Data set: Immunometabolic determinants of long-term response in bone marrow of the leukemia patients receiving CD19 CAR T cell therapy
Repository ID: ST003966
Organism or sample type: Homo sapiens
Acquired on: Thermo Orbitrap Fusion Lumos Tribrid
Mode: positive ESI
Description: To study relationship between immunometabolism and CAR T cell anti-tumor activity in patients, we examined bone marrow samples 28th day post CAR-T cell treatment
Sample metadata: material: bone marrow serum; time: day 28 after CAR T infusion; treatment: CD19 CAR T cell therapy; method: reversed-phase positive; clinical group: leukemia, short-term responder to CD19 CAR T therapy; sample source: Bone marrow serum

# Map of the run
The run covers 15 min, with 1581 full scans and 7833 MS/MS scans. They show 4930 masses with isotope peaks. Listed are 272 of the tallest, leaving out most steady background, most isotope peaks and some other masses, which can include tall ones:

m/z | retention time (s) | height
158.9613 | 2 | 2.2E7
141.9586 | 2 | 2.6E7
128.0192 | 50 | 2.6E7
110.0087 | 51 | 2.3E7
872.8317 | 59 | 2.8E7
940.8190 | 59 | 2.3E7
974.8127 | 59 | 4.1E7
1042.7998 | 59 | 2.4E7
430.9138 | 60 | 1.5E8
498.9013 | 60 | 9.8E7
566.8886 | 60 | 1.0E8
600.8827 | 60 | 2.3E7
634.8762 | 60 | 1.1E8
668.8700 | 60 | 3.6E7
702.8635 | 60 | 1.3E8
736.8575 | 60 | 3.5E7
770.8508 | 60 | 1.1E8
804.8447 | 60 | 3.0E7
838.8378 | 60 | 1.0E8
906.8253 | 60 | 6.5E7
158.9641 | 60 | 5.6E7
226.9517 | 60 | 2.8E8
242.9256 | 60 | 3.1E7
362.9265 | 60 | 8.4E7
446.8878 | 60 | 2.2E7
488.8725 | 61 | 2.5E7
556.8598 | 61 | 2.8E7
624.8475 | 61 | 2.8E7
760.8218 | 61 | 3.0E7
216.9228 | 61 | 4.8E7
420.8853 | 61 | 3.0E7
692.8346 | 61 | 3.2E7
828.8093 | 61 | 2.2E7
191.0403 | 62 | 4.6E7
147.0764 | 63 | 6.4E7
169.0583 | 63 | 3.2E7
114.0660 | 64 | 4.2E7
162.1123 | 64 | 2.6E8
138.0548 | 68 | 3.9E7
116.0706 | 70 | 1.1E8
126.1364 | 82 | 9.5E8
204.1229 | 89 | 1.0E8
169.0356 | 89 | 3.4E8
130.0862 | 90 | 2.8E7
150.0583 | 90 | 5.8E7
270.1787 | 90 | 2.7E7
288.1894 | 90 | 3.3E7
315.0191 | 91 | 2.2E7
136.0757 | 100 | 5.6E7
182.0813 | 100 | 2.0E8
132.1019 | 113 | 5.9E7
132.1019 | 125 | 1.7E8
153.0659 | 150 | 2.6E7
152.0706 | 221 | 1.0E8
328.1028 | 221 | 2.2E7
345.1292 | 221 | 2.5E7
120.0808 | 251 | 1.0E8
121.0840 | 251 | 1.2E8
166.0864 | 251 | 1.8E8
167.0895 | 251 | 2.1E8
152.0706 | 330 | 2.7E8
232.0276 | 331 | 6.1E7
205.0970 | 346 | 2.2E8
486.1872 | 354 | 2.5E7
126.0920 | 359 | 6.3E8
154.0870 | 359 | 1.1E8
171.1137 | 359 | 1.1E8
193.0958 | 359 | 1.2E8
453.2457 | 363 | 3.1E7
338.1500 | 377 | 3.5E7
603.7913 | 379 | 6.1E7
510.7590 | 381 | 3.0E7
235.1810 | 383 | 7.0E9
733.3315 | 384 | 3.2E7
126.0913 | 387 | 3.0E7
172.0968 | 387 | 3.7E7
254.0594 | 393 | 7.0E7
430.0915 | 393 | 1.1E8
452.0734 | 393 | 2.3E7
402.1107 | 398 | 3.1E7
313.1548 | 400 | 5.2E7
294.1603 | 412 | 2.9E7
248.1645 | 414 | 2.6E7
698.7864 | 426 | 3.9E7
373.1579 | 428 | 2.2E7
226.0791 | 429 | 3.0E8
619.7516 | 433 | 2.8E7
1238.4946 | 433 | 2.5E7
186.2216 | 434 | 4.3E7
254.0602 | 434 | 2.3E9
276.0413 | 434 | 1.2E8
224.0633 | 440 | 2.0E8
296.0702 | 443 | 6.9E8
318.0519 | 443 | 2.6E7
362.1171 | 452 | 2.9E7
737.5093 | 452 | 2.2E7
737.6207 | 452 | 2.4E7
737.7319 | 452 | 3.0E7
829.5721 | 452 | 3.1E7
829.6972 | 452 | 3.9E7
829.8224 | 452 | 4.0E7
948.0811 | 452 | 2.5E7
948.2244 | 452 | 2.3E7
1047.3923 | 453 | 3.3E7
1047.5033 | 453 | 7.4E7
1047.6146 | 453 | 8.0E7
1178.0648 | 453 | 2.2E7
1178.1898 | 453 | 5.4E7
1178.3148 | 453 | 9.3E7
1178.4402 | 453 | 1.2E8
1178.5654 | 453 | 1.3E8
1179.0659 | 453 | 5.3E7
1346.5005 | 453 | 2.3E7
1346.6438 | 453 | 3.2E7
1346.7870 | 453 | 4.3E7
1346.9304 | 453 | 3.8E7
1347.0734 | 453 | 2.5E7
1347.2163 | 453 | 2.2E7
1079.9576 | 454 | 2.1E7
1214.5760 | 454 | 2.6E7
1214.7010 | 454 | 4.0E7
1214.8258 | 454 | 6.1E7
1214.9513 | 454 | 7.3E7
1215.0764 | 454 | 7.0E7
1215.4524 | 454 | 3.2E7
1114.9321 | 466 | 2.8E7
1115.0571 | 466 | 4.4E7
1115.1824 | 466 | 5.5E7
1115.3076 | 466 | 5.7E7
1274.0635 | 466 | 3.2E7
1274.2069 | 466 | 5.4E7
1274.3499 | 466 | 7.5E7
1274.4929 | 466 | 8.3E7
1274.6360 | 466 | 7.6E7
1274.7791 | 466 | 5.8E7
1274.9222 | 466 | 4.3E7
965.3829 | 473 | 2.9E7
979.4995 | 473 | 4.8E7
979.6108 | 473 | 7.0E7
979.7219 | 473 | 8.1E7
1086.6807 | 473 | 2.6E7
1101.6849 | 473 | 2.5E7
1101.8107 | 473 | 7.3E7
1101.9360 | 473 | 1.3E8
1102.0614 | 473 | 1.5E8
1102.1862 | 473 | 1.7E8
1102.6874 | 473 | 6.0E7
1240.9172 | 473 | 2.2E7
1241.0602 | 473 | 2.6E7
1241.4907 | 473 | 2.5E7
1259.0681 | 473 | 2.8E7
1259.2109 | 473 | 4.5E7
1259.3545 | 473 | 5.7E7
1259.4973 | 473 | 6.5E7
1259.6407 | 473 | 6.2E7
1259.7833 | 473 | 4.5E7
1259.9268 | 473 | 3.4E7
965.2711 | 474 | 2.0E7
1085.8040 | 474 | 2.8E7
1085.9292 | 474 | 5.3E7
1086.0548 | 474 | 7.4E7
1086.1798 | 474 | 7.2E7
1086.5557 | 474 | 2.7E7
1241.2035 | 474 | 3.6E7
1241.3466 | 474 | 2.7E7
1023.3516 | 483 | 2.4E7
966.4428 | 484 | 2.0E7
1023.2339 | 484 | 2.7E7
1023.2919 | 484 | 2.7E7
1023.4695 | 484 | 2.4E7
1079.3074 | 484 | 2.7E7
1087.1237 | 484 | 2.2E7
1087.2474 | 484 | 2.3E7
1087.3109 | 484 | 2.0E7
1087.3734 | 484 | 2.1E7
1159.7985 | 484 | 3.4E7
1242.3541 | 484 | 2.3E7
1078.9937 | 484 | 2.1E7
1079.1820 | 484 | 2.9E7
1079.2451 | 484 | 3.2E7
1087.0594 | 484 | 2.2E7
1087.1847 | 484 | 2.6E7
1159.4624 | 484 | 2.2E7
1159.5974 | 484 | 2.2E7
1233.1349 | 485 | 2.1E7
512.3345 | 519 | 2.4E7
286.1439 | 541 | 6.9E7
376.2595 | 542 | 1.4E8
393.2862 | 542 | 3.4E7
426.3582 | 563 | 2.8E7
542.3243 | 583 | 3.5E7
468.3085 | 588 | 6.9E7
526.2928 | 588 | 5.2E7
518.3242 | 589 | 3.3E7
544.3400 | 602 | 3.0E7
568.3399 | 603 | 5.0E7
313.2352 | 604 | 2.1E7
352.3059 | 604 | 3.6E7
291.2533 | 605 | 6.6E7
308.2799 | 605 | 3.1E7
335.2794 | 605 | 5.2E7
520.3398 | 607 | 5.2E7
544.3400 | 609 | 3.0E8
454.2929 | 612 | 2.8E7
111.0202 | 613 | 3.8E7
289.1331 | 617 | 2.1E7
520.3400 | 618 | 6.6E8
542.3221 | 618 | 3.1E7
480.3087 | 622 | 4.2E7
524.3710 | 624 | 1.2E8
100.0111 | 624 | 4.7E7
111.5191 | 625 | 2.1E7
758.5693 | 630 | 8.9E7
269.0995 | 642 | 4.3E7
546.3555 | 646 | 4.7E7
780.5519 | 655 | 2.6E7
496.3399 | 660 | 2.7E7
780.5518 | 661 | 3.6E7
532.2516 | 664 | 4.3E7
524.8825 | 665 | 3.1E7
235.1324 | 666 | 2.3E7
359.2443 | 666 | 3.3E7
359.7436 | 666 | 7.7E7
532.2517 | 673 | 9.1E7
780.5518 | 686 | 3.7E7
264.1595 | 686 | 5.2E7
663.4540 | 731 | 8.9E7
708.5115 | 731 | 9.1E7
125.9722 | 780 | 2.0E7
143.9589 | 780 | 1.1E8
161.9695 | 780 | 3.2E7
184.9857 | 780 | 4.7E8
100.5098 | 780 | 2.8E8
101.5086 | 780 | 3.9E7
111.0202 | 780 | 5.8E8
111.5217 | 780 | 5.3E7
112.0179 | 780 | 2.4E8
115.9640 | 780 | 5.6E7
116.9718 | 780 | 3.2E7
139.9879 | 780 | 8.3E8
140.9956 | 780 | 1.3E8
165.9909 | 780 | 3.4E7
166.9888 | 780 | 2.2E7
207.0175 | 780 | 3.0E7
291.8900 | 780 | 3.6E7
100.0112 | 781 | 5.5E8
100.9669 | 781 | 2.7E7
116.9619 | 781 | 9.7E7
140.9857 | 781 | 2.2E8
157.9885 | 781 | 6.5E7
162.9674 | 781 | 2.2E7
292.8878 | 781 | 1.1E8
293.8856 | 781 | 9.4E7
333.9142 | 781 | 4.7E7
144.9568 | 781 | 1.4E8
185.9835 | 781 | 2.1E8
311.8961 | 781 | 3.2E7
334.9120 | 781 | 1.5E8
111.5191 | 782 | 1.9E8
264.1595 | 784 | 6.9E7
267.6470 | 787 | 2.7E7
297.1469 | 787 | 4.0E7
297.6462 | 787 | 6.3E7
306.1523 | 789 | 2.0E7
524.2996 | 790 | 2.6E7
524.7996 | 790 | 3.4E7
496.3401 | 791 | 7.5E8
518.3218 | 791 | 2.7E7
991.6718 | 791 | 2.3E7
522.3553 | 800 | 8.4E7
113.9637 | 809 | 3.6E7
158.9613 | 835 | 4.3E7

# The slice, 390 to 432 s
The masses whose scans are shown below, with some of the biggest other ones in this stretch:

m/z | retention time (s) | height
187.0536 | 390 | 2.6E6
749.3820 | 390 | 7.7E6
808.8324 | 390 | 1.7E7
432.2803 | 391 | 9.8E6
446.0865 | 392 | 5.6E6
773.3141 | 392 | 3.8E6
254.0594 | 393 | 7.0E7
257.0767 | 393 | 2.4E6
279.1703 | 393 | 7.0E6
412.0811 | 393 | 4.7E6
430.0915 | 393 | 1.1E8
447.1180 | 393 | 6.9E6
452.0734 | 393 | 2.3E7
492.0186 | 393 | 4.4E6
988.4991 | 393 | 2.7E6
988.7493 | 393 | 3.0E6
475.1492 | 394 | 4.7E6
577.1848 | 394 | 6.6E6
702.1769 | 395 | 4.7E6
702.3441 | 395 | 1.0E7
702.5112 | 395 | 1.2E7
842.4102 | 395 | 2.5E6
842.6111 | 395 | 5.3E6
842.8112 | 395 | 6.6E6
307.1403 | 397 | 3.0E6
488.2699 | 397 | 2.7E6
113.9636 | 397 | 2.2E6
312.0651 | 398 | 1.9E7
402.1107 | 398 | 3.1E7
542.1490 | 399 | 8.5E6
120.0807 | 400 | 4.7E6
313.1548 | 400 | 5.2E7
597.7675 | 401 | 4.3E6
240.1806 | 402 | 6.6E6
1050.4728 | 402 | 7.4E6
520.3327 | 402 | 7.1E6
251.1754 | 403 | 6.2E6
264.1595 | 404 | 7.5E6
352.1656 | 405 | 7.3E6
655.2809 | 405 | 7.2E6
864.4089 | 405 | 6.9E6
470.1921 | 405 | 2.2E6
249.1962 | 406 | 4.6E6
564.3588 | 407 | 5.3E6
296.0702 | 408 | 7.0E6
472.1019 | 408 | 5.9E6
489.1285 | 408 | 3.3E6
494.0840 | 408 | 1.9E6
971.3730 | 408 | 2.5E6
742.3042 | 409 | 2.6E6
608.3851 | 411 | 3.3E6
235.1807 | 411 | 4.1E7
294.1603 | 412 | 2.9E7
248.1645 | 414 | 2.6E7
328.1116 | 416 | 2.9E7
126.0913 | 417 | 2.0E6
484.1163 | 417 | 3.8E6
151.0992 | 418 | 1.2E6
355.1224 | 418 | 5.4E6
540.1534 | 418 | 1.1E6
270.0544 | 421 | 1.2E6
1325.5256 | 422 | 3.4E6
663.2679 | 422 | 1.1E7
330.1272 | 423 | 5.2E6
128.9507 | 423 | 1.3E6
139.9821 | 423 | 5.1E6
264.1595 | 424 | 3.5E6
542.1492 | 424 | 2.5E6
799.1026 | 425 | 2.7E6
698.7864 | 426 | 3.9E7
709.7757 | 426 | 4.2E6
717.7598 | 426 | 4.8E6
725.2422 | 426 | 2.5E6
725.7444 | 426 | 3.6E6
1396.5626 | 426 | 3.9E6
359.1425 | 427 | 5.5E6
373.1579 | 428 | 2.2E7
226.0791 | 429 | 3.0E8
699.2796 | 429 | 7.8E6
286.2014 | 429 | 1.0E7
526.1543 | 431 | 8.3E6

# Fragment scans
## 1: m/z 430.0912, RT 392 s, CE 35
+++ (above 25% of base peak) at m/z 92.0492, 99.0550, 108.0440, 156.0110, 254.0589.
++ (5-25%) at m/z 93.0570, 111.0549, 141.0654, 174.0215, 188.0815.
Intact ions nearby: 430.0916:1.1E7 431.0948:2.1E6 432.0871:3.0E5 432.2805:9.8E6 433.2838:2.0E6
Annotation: Likely Cc1cc(N(C2OC(C(=O)O)C(O)C(O)C2O)S(=O)(=O)c2ccc(N)cc2)no1 (C16H19N3O9S, [M+H]+). Confidence 0.72.
Structure candidates for C16H19N3O9S [M+H]+, most likely first:
  Cc1cc(N(C2OC(C(=O)O)C(O)C(O)C2O)S(=O)(=O)c2ccc(N)cc2)no1, p=0.72
  Cc1cc(N(C(=O)C2OC(O)C(O)C(O)C2O)S(=O)(=O)c2ccc(N)cc2)no1, p=0.04
  not listed, p=0.24
Peak formulas, by exact mass:
  92.0492 C6H6N+
  99.0550 C4H7N2O+
  108.0440 C6H6NO+
  111.0549 C5H7N2O+
  141.0654 C6H9N2O2+
  156.0110 C6H6NO2S+
  174.0215 C6H8NO3S+
  188.0815 C10H10N3O+
  254.0589 C10H12N3O3S+ (loss of C6H8O6)

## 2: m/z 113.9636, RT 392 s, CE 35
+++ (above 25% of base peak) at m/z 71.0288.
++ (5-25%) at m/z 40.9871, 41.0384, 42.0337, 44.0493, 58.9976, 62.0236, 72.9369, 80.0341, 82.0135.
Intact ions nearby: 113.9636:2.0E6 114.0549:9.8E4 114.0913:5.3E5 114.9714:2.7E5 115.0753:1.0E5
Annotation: No confident formula. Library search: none.

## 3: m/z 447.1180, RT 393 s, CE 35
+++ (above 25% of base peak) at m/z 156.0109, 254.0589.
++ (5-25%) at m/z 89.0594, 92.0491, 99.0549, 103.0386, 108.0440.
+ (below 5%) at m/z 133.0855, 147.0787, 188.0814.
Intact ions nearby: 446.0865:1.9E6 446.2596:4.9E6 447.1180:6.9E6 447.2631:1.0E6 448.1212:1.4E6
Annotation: Likely Cc1cc(N(C2OC(C(=O)O)C(O)C(O)C2O)S(=O)(=O)c2ccc(N)cc2)no1 (C16H19N3O9S, [M+NH4]+). Confidence 0.71.
Structure candidates for C16H19N3O9S [M+NH4]+, most likely first:
  Cc1cc(N(C2OC(C(=O)O)C(O)C(O)C2O)S(=O)(=O)c2ccc(N)cc2)no1, p=0.71
  not listed, p=0.29
Peak formulas, by exact mass:
  89.0594 C4H9O2+
  92.0491 C6H6N+
  99.0549 C4H7N2O+
  103.0386 C4H7O3+
  108.0440 C6H6NO+
  133.0855 C6H13O3+
  156.0109 C6H6NO2S+
  188.0814 C10H10N3O+
  254.0589 C10H12N3O3S+ (loss of C6H11NO6)

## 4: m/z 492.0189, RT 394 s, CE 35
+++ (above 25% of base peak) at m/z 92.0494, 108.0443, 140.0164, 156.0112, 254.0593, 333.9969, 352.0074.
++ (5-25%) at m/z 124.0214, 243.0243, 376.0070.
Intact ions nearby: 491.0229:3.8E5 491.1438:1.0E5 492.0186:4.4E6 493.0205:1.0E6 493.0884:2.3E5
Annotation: Fragments with one fitting formula: 108.0443 C6H6NO+, 92.0494 C6H6N+. Formula candidates: C15H14N3O14S+ 0.26. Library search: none.

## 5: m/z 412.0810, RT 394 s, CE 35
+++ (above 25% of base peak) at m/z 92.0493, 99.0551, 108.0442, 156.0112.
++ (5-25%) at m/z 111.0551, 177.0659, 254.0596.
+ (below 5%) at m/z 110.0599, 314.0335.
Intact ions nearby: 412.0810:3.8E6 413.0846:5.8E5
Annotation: Comes out with scan 1, and together they fit one molecule, C16H19N3O9S, as [M+H]+ there and [M+H-H2O]+ here. The ion is then C16H18N3O8S+.
Structure candidates, most likely first:
  Cc1cc(N(C2=CC(O)C(O)C(C(=O)O)O2)S(=O)(=O)c2ccc(N)cc2)no1 as [M+H]+ (in silico), p=0.10
  Cc1cc(N(C2OC(C(=O)O)C(O)C(O)C2O)S(=O)(=O)c2ccc(N)cc2)no1 as [M+H-H2O]+, p=0.08
  not listed, p=0.82
Peak formulas, by exact mass:
  92.0493 C6H6N+
  99.0551 C4H7N2O+
  108.0442 C6H6NO+
  110.0599 C6H8NO+
  111.0551 C5H7N2O+
  156.0112 C6H6NO2S+
  177.0659 C9H9N2O2+

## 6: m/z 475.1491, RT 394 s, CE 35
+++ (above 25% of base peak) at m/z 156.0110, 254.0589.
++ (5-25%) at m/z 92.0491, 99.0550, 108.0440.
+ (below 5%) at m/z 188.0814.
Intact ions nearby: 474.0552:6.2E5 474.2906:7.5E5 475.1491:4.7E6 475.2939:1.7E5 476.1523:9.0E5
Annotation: Formula candidates: C18H27N4O9S+ 0.50. If right, neutral C18H26N4O9S, [M+H]+. Assuming C18H27N4O9S+: assigned product ions: 156.0110 C6H6NO2S+, 108.0440 C6H6NO+, 99.0550 C4H7N2O+, 92.0491 C6H6N+. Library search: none.

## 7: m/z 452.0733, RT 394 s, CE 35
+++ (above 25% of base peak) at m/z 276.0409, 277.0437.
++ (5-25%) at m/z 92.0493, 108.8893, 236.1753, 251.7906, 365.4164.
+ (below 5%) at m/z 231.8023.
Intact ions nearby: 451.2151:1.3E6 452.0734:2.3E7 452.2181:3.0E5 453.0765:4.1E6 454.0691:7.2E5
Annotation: Elutes with scan 1, and together they fit one molecule, C16H19N3O9S, as [M+H]+ there and [M+Na]+ here. So this ion is probably C16H19N3NaO9S+.
Peak formulas, by exact mass:
  92.0493 C6H6N+
  276.0409 C10H11N3NaO3S+ (loss of C6H8O6)
  277.0437 C12H9N2O6+ (loss of C4H10NNaO3S)

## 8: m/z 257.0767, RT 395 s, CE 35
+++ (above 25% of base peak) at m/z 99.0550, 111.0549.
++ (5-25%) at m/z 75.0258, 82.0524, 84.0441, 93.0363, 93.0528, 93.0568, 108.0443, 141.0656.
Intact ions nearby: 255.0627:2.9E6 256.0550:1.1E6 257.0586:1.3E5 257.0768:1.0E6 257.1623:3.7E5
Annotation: Ion formula probably C10H13N2O6+. Confidence 0.52.
Peak formulas, by exact mass:
  84.0441 C4H6NO+ (loss of C6H7NO5)
  99.0550 C4H7N2O+ (loss of C6H6O5)
  108.0443 C6H6NO+ (loss of C4H7NO5)
  111.0549 C5H7N2O+ (loss of C5H6O5)
  141.0656 C6H9N2O2+ (loss of C4H4O4)

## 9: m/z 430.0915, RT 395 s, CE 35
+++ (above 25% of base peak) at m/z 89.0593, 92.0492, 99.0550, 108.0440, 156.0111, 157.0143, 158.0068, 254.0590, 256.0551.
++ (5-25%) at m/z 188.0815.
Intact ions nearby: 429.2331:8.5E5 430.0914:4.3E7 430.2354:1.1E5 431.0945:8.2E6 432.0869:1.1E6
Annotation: Ion formula probably C16H20N3O9S+. Confidence 0.76.
Peak formulas, by exact mass:
  89.0593 C4H9O2+
  92.0492 C6H6N+
  99.0550 C4H7N2O+
  108.0440 C6H6NO+
  156.0111 C6H6NO2S+
  188.0815 C10H10N3O+
  254.0590 C10H12N3O3S+ (loss of C6H8O6)
  256.0551 C9H10N3O6+ (loss of C7H10O3S)

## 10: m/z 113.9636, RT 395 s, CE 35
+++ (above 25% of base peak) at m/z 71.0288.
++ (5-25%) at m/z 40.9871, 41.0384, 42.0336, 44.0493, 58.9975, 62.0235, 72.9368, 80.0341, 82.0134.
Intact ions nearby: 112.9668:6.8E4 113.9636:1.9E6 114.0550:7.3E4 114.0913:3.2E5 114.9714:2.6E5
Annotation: No confident formula. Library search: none.

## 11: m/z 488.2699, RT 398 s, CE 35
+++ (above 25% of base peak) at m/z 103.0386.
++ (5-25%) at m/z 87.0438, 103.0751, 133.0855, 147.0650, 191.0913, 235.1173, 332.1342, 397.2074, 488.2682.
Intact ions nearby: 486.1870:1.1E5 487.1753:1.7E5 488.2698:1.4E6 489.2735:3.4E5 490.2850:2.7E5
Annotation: Likely formula C20H38O12 ([M+NH4]+, ion C20H42NO12+). Confidence 0.85.
Structure candidates for C20H38O12 [M+NH4]+, most likely first:
  CCOC(=O)COCCOCCOCCOCCOCCOCCOCCOCC(=O)O (in silico), p=0.15
  COC(=O)CCOCCOCCOCCOCCOCCOCCOCCOCC(=O)O, p=0.13
  COC(=O)COCCOCCOCCOCCOCCOCCOCCOCC(=O)OC, p=0.04
  CC(=O)OCCOCCOCCOCCOCCOCCOCCOCCOCC(=O)O, p=0.03
  not listed, p=0.65
Peak formulas, by exact mass:
  87.0438 C4H7O2+
  103.0386 C4H7O3+
  103.0751 C5H11O2+
  133.0855 C6H13O3+
  147.0650 C6H11O4+
  191.0913 C8H15O5+
  235.1173 C10H19O6+
  488.2682 C20H42NO12+ (precursor)

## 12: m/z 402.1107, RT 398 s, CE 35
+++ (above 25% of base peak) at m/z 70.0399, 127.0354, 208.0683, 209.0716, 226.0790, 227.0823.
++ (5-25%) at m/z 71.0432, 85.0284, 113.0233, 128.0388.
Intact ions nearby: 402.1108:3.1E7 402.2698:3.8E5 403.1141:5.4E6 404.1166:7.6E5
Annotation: Likely formula C16H17F2N3O7 ([M+H]+, ion C16H18F2N3O7+). Confidence 0.90. Class: Organooxygen compounds. This scan alone may not settle the call.
Structure candidates for C16H17F2N3O7 [M+H]+, most likely first:
  O=C(O)C1OC(OC(Cn2cncn2)c2ccc(F)cc2F)C(O)C(O)C1O (in silico), p=0.18
  not listed, p=0.82
Peak formulas, by exact mass:
  85.0284 C4H5O2+
  209.0716 C10H10FN2O2+ (loss of C6H8FNO5)

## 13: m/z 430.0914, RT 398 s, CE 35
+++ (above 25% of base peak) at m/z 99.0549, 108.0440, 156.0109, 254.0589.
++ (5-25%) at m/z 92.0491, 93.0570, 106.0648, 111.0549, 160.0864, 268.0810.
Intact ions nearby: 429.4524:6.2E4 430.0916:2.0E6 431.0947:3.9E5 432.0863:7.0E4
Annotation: Likely Cc1cc(N(C2OC(C(=O)O)C(O)C(O)C2O)S(=O)(=O)c2ccc(N)cc2)no1 (C16H19N3O9S, [M+H]+). Confidence 0.71. Class: Organooxygen compounds.
Structure candidates for C16H19N3O9S [M+H]+, most likely first:
  Cc1cc(N(C2OC(C(=O)O)C(O)C(O)C2O)S(=O)(=O)c2ccc(N)cc2)no1, p=0.71
  Cc1cc(N(C(=O)C2OC(O)C(O)C(O)C2O)S(=O)(=O)c2ccc(N)cc2)no1, p=0.04
  not listed, p=0.25
Peak formulas, by exact mass:
  92.0491 C6H6N+
  99.0549 C4H7N2O+
  106.0648 C7H8N+
  108.0440 C6H6NO+
  111.0549 C5H7N2O+
  156.0109 C6H6NO2S+
  160.0864 C9H10N3+
  254.0589 C10H12N3O3S+ (loss of C6H8O6)
  268.0810 C12H14NO6+ (loss of C4H6N2O3S)

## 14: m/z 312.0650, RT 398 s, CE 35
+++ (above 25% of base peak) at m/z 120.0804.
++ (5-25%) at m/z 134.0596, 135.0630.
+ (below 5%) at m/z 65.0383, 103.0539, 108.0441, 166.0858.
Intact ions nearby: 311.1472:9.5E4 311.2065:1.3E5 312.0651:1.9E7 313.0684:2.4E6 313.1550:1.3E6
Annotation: Tentatively N4-acetyl-5-hydroxysulfamethoxazole*, CC(=O)Nc1ccc(S(=O)(=O)Nc2cc(CO)on2)cc1 (C12H13N3O5S, [M+H]+). Confidence 0.57. Class: Benzene and substituted derivatives. This scan alone may not settle the call.
Structure candidates for C12H13N3O5S [M+H]+, most likely first:
  N4-acetyl-5-hydroxysulfamethoxazole*, CC(=O)Nc1ccc(S(=O)(=O)Nc2cc(CO)on2)cc1, p=0.57
  not listed, p=0.43
Peak formulas, by exact mass:
  108.0441 C6H6NO+
  120.0804 C8H10N+ (loss of C4H4N2O5S)
  134.0596 C8H8NO+ (loss of C4H6N2O4S)

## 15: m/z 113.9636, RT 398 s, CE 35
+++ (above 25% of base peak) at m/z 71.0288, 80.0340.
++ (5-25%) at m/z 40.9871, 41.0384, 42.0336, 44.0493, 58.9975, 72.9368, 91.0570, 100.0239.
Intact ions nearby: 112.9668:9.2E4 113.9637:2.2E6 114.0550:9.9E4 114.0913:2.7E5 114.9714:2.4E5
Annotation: No confident formula. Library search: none.

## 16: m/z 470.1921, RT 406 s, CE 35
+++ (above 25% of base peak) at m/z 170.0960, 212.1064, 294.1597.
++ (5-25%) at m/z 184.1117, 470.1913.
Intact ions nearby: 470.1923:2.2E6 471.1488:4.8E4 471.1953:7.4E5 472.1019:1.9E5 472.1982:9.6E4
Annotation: Neutral losses: C6H8O6 to 294.1597. Formula candidates: C24H28N3O7+ 0.69. If right, neutral C24H27N3O7, [M+H]+. Assuming C24H28N3O7+: assigned ions: 294.1597 C18H20N3O+, 212.1064 C14H14NO+, 184.1117 C13H14N+, 170.0960 C12H12N+. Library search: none.

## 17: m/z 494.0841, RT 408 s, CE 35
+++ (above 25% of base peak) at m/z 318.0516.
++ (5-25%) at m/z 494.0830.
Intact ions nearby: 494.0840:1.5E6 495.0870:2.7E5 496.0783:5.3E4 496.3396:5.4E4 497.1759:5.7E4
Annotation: Likely formula C18H21N3O10S ([M+Na]+, ion C18H21N3NaO10S+). This ion alone may not settle the call. Confidence 0.89.
Peak formulas, by exact mass:
  318.0516 C12H13N3NaO4S+ (loss of C6H8O6)
  494.0830 C18H21N3NaO10S+ (precursor)

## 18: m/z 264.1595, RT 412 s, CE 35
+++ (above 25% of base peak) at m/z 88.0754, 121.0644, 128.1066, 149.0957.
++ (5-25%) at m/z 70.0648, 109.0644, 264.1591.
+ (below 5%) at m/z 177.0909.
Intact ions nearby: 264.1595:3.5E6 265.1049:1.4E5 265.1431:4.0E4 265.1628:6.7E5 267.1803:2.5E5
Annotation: Ion formula C15H22NO3+; adduct and structure open. Confidence 1.00.
Peak formulas, by exact mass:
  70.0648 C4H8N+ (loss of C11H14O3)
  88.0754 C4H10NO+ (loss of C11H12O2)
  109.0644 C7H9O+ (loss of C8H13NO2)
  121.0644 C8H9O+ (loss of C7H13NO2)
  128.1066 C7H14NO+ (loss of C8H8O2)
  149.0957 C10H13O+ (loss of C5H9NO2)
  264.1591 C15H22NO3+ (precursor)

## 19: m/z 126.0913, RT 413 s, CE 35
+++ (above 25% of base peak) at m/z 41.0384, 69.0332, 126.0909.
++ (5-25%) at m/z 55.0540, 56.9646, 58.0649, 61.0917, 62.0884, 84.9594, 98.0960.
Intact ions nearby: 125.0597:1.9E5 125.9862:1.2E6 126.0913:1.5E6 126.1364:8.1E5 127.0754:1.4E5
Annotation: Ion formula C7H12NO+; adduct and structure open. Confidence 1.00.
Peak formulas, by exact mass:
  41.0384 C3H5+ (loss of C4H7NO)
  55.0540 C4H7+ (loss of C3H5NO)
  58.0649 C3H8N+ (loss of C4H4O)
  69.0332 C4H5O+ (loss of C3H7N)
  98.0960 C6H12N+ (loss of CO)
  126.0909 C7H12NO+ (precursor)

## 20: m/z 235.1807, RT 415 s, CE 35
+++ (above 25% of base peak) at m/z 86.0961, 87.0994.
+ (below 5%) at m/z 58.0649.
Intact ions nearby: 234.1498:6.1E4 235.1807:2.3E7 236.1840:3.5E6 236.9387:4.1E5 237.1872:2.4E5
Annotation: Likely formula C14H22N2O ([M+H]+, ion C14H23N2O+). Confidence 0.99.
Peak formulas, by exact mass:
  58.0649 C3H8N+ (loss of C11H15NO)
  86.0961 C5H12N+ (loss of C9H11NO)

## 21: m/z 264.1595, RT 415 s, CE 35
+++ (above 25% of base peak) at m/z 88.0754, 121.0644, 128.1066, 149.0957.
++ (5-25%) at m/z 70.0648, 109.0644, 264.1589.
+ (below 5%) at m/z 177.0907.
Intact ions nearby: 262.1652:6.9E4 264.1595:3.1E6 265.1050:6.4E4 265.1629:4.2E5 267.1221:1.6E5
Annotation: Ion formula C15H22NO3+; adduct and structure open. Confidence 1.00. Class: Organooxygen compounds.
Peak formulas, by exact mass:
  70.0648 C4H8N+ (loss of C11H14O3)
  88.0754 C4H10NO+ (loss of C11H12O2)
  109.0644 C7H9O+ (loss of C8H13NO2)
  121.0644 C8H9O+ (loss of C7H13NO2)
  128.1066 C7H14NO+ (loss of C8H8O2)
  149.0957 C10H13O+ (loss of C5H9NO2)
  264.1589 C15H22NO3+ (precursor)

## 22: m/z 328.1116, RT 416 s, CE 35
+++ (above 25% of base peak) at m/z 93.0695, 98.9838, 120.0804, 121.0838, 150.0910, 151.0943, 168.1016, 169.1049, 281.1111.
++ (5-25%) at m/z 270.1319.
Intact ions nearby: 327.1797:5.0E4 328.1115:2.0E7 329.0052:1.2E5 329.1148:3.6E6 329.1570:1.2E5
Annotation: Ion formula C17H18N3O2S+; adduct and structure open. Confidence 0.99.
Peak formulas, by exact mass:
  93.0695 C7H9+
  120.0804 C8H10N+
  150.0910 C9H12NO+ (loss of C8H6N2OS)
  168.1016 C9H14NO2+ (loss of C8H4N2S)

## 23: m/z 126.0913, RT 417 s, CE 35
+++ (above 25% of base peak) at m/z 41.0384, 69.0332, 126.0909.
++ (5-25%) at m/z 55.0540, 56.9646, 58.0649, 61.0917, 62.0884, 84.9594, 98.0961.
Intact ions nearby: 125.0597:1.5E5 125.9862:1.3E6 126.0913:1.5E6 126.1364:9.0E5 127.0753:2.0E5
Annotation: Ion formula C7H12NO+; adduct and structure open. Confidence 1.00.
Peak formulas, by exact mass:
  41.0384 C3H5+ (loss of C4H7NO)
  55.0540 C4H7+ (loss of C3H5NO)
  58.0649 C3H8N+ (loss of C4H4O)
  69.0332 C4H5O+ (loss of C3H7N)
  98.0961 C6H12N+ (loss of CO)
  126.0909 C7H12NO+ (precursor)

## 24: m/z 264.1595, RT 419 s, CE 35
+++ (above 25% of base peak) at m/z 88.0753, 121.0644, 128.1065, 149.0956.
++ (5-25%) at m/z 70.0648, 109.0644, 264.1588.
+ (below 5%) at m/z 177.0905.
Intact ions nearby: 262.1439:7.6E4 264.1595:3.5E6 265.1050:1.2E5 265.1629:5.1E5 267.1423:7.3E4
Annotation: Ion formula C15H22NO3+; adduct and structure open. Confidence 1.00. Class: Organooxygen compounds.
Peak formulas, by exact mass:
  70.0648 C4H8N+ (loss of C11H14O3)
  88.0753 C4H10NO+ (loss of C11H12O2)
  109.0644 C7H9O+ (loss of C8H13NO2)
  121.0644 C8H9O+ (loss of C7H13NO2)
  128.1065 C7H14NO+ (loss of C8H8O2)
  149.0956 C10H13O+ (loss of C5H9NO2)
  264.1588 C15H22NO3+ (precursor)

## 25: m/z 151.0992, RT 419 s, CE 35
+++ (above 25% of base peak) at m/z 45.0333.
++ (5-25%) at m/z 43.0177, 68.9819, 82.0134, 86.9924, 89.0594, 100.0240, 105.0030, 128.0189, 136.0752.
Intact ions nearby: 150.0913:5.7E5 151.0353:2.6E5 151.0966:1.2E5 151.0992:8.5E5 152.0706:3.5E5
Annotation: Fragments with one fitting formula: 136.0752 C8H10NO+. No confident formula. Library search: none.

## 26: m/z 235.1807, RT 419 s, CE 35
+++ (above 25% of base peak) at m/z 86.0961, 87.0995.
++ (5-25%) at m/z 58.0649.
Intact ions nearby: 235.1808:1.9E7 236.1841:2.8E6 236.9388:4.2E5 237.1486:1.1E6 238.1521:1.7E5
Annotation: Likely formula C14H22N2O ([M+H]+, ion C14H23N2O+). Confidence 0.99. Class: Benzene and substituted derivatives.
Peak formulas, by exact mass:
  58.0649 C3H8N+ (loss of C11H15NO)
  86.0961 C5H12N+ (loss of C9H11NO)

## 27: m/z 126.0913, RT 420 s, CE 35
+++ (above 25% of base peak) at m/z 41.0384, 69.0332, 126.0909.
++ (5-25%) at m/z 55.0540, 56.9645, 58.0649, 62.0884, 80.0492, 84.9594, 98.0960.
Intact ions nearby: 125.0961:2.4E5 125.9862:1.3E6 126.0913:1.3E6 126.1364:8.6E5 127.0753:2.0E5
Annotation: Ion formula C7H12NO+; adduct and structure open. Confidence 1.00.
Peak formulas, by exact mass:
  41.0384 C3H5+ (loss of C4H7NO)
  55.0540 C4H7+ (loss of C3H5NO)
  58.0649 C3H8N+ (loss of C4H4O)
  69.0332 C4H5O+ (loss of C3H7N)
  80.0492 C5H6N+ (loss of C2H6O)
  98.0960 C6H12N+ (loss of CO)
  126.0909 C7H12NO+ (precursor)

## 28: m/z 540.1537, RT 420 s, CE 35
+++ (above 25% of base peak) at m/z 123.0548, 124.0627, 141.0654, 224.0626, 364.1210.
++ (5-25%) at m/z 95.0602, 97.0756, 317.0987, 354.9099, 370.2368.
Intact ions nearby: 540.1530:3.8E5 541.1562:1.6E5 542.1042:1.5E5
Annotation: Neutral losses: C6H8O6 to 364.1210. Fragments with one fitting formula: 141.0654 C6H9N2O2+, 123.0548 C6H7N2O+, 97.0756 C5H9N2+, 95.0602 C5H7N2+. No confident formula. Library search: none.

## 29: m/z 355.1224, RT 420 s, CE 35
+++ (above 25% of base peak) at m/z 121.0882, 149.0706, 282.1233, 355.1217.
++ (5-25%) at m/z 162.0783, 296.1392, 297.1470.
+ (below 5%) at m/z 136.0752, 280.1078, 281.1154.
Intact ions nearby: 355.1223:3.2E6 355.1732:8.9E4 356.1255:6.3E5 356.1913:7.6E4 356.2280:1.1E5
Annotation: Ion formula probably C18H19N4O2S+. Confidence 0.54.
Peak formulas, by exact mass:
  121.0882 C8H11N+•
  136.0752 C8H10NO+
  149.0706 C8H9N2O+
  162.0783 C9H10N2O+•
  280.1078 C16H14N3O2+ (loss of C2H5NS)
  282.1233 C16H16N3O2+ (loss of C2H3NS)
  296.1392 C17H18N3O2+ (loss of CHNS)
  297.1470 C17H19N3O2+•
  355.1217 C18H19N4O2S+ (precursor)

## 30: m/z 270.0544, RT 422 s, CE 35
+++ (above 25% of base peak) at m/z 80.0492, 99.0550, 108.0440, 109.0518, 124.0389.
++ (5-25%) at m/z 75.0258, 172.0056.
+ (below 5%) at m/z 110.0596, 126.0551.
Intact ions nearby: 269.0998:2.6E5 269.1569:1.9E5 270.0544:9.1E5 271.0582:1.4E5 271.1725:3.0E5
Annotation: Likely Sulfamethoxazole hydroxylamine, Cc1cc(NS(=O)(=O)c2ccc(NO)cc2)no1 (C10H11N3O4S, [M+H]+). Confidence 0.78.
Structure candidates for C10H11N3O4S [M+H]+, most likely first:
  Sulfamethoxazole hydroxylamine, Cc1cc(NS(=O)(=O)c2ccc(NO)cc2)no1, p=0.78
  Cc1cc(NS(=O)(=O)c2ccc(O)c(N)c2)no1, p=0.10
  Cc1cc(NS(=O)(=O)c2ccc(N)c(O)c2)no1, p=0.10
  not listed, p=0.02
Peak formulas, by exact mass:
  75.0258 C3H7S+ (loss of C7H5N3O4)
  80.0492 C5H6N+ (loss of C5H6N2O4S)
  99.0550 C4H7N2O+ (loss of C6H5NO3S)
  108.0440 C6H6NO+ (loss of C4H6N2O3S)
  109.0518 C6H7NO+•
  110.0596 C6H8NO+ (loss of C4H4N2O3S)
  124.0389 C6H6NO2+ (loss of C4H6N2O2S)
  172.0056 C6H6NO3S+ (loss of C4H6N2O)

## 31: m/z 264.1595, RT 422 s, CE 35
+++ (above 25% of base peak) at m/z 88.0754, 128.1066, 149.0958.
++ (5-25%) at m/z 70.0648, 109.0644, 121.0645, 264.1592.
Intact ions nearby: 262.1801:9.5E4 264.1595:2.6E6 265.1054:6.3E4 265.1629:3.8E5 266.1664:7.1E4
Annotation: Ion formula C15H22NO3+; adduct and structure open. Confidence 1.00.
Peak formulas, by exact mass:
  70.0648 C4H8N+ (loss of C11H14O3)
  88.0754 C4H10NO+ (loss of C11H12O2)
  109.0644 C7H9O+ (loss of C8H13NO2)
  121.0645 C8H9O+ (loss of C7H13NO2)
  128.1066 C7H14NO+ (loss of C8H8O2)
  149.0958 C10H13O+ (loss of C5H9NO2)
  264.1592 C15H22NO3+ (precursor)

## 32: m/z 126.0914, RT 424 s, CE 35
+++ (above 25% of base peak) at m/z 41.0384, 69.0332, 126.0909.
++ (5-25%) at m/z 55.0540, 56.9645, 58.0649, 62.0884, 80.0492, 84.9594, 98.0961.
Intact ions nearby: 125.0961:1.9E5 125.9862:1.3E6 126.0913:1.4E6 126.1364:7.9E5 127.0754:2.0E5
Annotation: Ion formula C7H12NO+; adduct and structure open. Confidence 1.00.
Peak formulas, by exact mass:
  41.0384 C3H5+ (loss of C4H7NO)
  55.0540 C4H7+ (loss of C3H5NO)
  58.0649 C3H8N+ (loss of C4H4O)
  69.0332 C4H5O+ (loss of C3H7N)
  80.0492 C5H6N+ (loss of C2H6O)
  98.0961 C6H12N+ (loss of CO)
  126.0909 C7H12NO+ (precursor)

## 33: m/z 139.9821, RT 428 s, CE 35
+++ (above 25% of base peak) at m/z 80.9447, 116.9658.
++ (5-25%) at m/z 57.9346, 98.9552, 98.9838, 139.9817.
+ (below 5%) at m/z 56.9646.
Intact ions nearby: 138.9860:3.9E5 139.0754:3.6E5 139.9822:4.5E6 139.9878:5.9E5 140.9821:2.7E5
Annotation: Reads as inorganic or metal-containing ion. Confidence 0.80.

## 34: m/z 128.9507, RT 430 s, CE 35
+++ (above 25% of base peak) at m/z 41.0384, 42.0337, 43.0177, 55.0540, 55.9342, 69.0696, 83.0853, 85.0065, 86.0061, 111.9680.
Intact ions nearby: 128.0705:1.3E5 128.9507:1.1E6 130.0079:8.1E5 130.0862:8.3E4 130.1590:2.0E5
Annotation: No confident formula. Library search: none.

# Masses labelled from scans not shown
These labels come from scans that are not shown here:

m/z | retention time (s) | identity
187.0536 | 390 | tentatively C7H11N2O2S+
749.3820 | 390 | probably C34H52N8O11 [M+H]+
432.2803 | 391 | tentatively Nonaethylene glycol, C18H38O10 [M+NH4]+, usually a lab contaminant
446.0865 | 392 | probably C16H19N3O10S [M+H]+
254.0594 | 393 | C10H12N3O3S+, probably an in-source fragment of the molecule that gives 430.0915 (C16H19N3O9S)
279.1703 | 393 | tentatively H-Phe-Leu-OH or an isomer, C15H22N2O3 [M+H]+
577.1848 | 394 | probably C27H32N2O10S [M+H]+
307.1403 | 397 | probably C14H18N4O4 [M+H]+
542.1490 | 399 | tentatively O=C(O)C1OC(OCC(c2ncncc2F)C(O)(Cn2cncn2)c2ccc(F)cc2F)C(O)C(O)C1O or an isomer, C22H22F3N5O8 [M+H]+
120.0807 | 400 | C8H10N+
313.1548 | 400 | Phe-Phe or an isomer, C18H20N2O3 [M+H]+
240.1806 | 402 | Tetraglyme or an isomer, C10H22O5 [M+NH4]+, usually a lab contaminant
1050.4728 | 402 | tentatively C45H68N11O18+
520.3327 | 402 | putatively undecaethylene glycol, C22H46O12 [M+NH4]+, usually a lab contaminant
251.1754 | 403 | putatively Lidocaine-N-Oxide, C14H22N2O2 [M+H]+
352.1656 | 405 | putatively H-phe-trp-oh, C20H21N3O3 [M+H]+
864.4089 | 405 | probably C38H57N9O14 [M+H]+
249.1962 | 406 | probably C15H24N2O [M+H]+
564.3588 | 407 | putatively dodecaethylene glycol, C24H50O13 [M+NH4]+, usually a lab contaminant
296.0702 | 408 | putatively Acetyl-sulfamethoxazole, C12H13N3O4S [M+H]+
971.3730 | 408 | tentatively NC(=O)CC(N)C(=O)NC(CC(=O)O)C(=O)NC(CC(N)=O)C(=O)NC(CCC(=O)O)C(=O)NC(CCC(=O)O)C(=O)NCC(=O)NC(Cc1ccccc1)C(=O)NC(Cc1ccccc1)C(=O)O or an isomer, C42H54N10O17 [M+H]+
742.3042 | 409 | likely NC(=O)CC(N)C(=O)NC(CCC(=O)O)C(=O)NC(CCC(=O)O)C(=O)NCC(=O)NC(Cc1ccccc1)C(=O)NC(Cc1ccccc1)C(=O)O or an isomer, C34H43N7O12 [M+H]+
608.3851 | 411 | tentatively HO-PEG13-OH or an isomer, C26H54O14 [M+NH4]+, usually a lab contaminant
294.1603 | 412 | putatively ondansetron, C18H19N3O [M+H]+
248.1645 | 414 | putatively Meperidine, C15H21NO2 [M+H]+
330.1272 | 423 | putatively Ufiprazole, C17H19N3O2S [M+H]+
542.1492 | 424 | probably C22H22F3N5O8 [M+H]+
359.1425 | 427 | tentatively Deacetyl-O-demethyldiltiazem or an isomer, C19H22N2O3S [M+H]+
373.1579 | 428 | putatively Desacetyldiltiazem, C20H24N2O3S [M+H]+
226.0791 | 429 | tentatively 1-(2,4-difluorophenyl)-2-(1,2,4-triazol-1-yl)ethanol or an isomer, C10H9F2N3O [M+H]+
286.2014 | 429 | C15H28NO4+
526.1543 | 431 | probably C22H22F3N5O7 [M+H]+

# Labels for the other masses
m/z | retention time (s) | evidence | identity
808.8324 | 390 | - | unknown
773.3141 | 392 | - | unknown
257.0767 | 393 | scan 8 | tentatively C10H13N2O6+
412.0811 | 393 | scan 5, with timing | probably [M+H-H2O]+ of the molecule that gives 430.0915 (C16H19N3O9S)
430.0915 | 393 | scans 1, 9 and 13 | likely Cc1cc(N(C2OC(C(=O)O)C(O)C(O)C2O)S(=O)(=O)c2ccc(N)cc2)no1, C16H19N3O9S [M+H]+
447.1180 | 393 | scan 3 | likely Cc1cc(N(C2OC(C(=O)O)C(O)C(O)C2O)S(=O)(=O)c2ccc(N)cc2)no1, C16H19N3O9S [M+NH4]+
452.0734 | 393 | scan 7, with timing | probably [M+Na]+ of the molecule that gives 430.0915 (C16H19N3O9S)
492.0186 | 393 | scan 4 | unknown
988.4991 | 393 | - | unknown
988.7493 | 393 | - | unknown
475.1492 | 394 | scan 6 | unknown
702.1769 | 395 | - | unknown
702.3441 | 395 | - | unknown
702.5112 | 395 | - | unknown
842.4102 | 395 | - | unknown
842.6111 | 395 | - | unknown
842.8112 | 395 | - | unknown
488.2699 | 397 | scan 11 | probably C20H38O12 [M+NH4]+
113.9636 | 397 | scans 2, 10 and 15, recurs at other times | unknown (perhaps background, or a peak's tail)
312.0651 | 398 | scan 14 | probably C12H13N3O5S [M+H]+
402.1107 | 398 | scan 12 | probably C16H17F2N3O7 [M+H]+
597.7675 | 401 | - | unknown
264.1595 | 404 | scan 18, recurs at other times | C15H22NO3+ (perhaps background, or a peak's tail)
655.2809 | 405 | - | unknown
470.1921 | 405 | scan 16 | unknown
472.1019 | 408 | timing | probably [M+H]+ of the molecule that gives 494.0840 (C18H21N3O10S)
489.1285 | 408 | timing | probably [M+NH4]+ of the molecule that gives 494.0840 (C18H21N3O10S)
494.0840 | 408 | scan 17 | probably C18H21N3O10S [M+Na]+
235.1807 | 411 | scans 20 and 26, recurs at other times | probably C14H22N2O [M+H]+ (perhaps background, or a peak's tail)
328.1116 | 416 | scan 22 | C17H18N3O2S+
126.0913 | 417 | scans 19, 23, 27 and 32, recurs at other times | C7H12NO+ (perhaps background, or a peak's tail)
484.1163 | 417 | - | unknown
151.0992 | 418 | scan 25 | unknown
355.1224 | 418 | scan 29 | tentatively C18H19N4O2S+
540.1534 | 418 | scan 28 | unknown
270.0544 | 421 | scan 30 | likely Sulfamethoxazole hydroxylamine, C10H11N3O4S [M+H]+
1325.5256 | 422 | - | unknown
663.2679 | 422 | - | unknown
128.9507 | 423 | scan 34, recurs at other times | unknown (perhaps background, or a peak's tail)
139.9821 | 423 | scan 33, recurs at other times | probably an inorganic or metal-containing ion (perhaps background, or a peak's tail)
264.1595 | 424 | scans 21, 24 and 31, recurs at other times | C15H22NO3+ (perhaps background, or a peak's tail)
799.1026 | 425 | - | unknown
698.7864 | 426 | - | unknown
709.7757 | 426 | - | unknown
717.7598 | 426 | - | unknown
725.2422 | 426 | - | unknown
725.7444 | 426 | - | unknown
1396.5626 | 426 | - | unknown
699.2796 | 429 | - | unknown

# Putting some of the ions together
- At 393 s, 4 masses probably come from one molecule, likely Cc1cc(N(C2OC(C(=O)O)C(O)C(O)C2O)S(=O)(=O)c2ccc(N)cc2)no1 (C16H19N3O9S): 430.0915 [M+H]+, 452.0734 [M+Na]+, 412.0811 [M+H-H2O]+ and 254.0594 fragment.
- At 408 s, 3 masses probably come from one molecule, C18H21N3O10S: 494.0840 [M+Na]+, 472.1019 [M+H]+ and 489.1285 [M+NH4]+.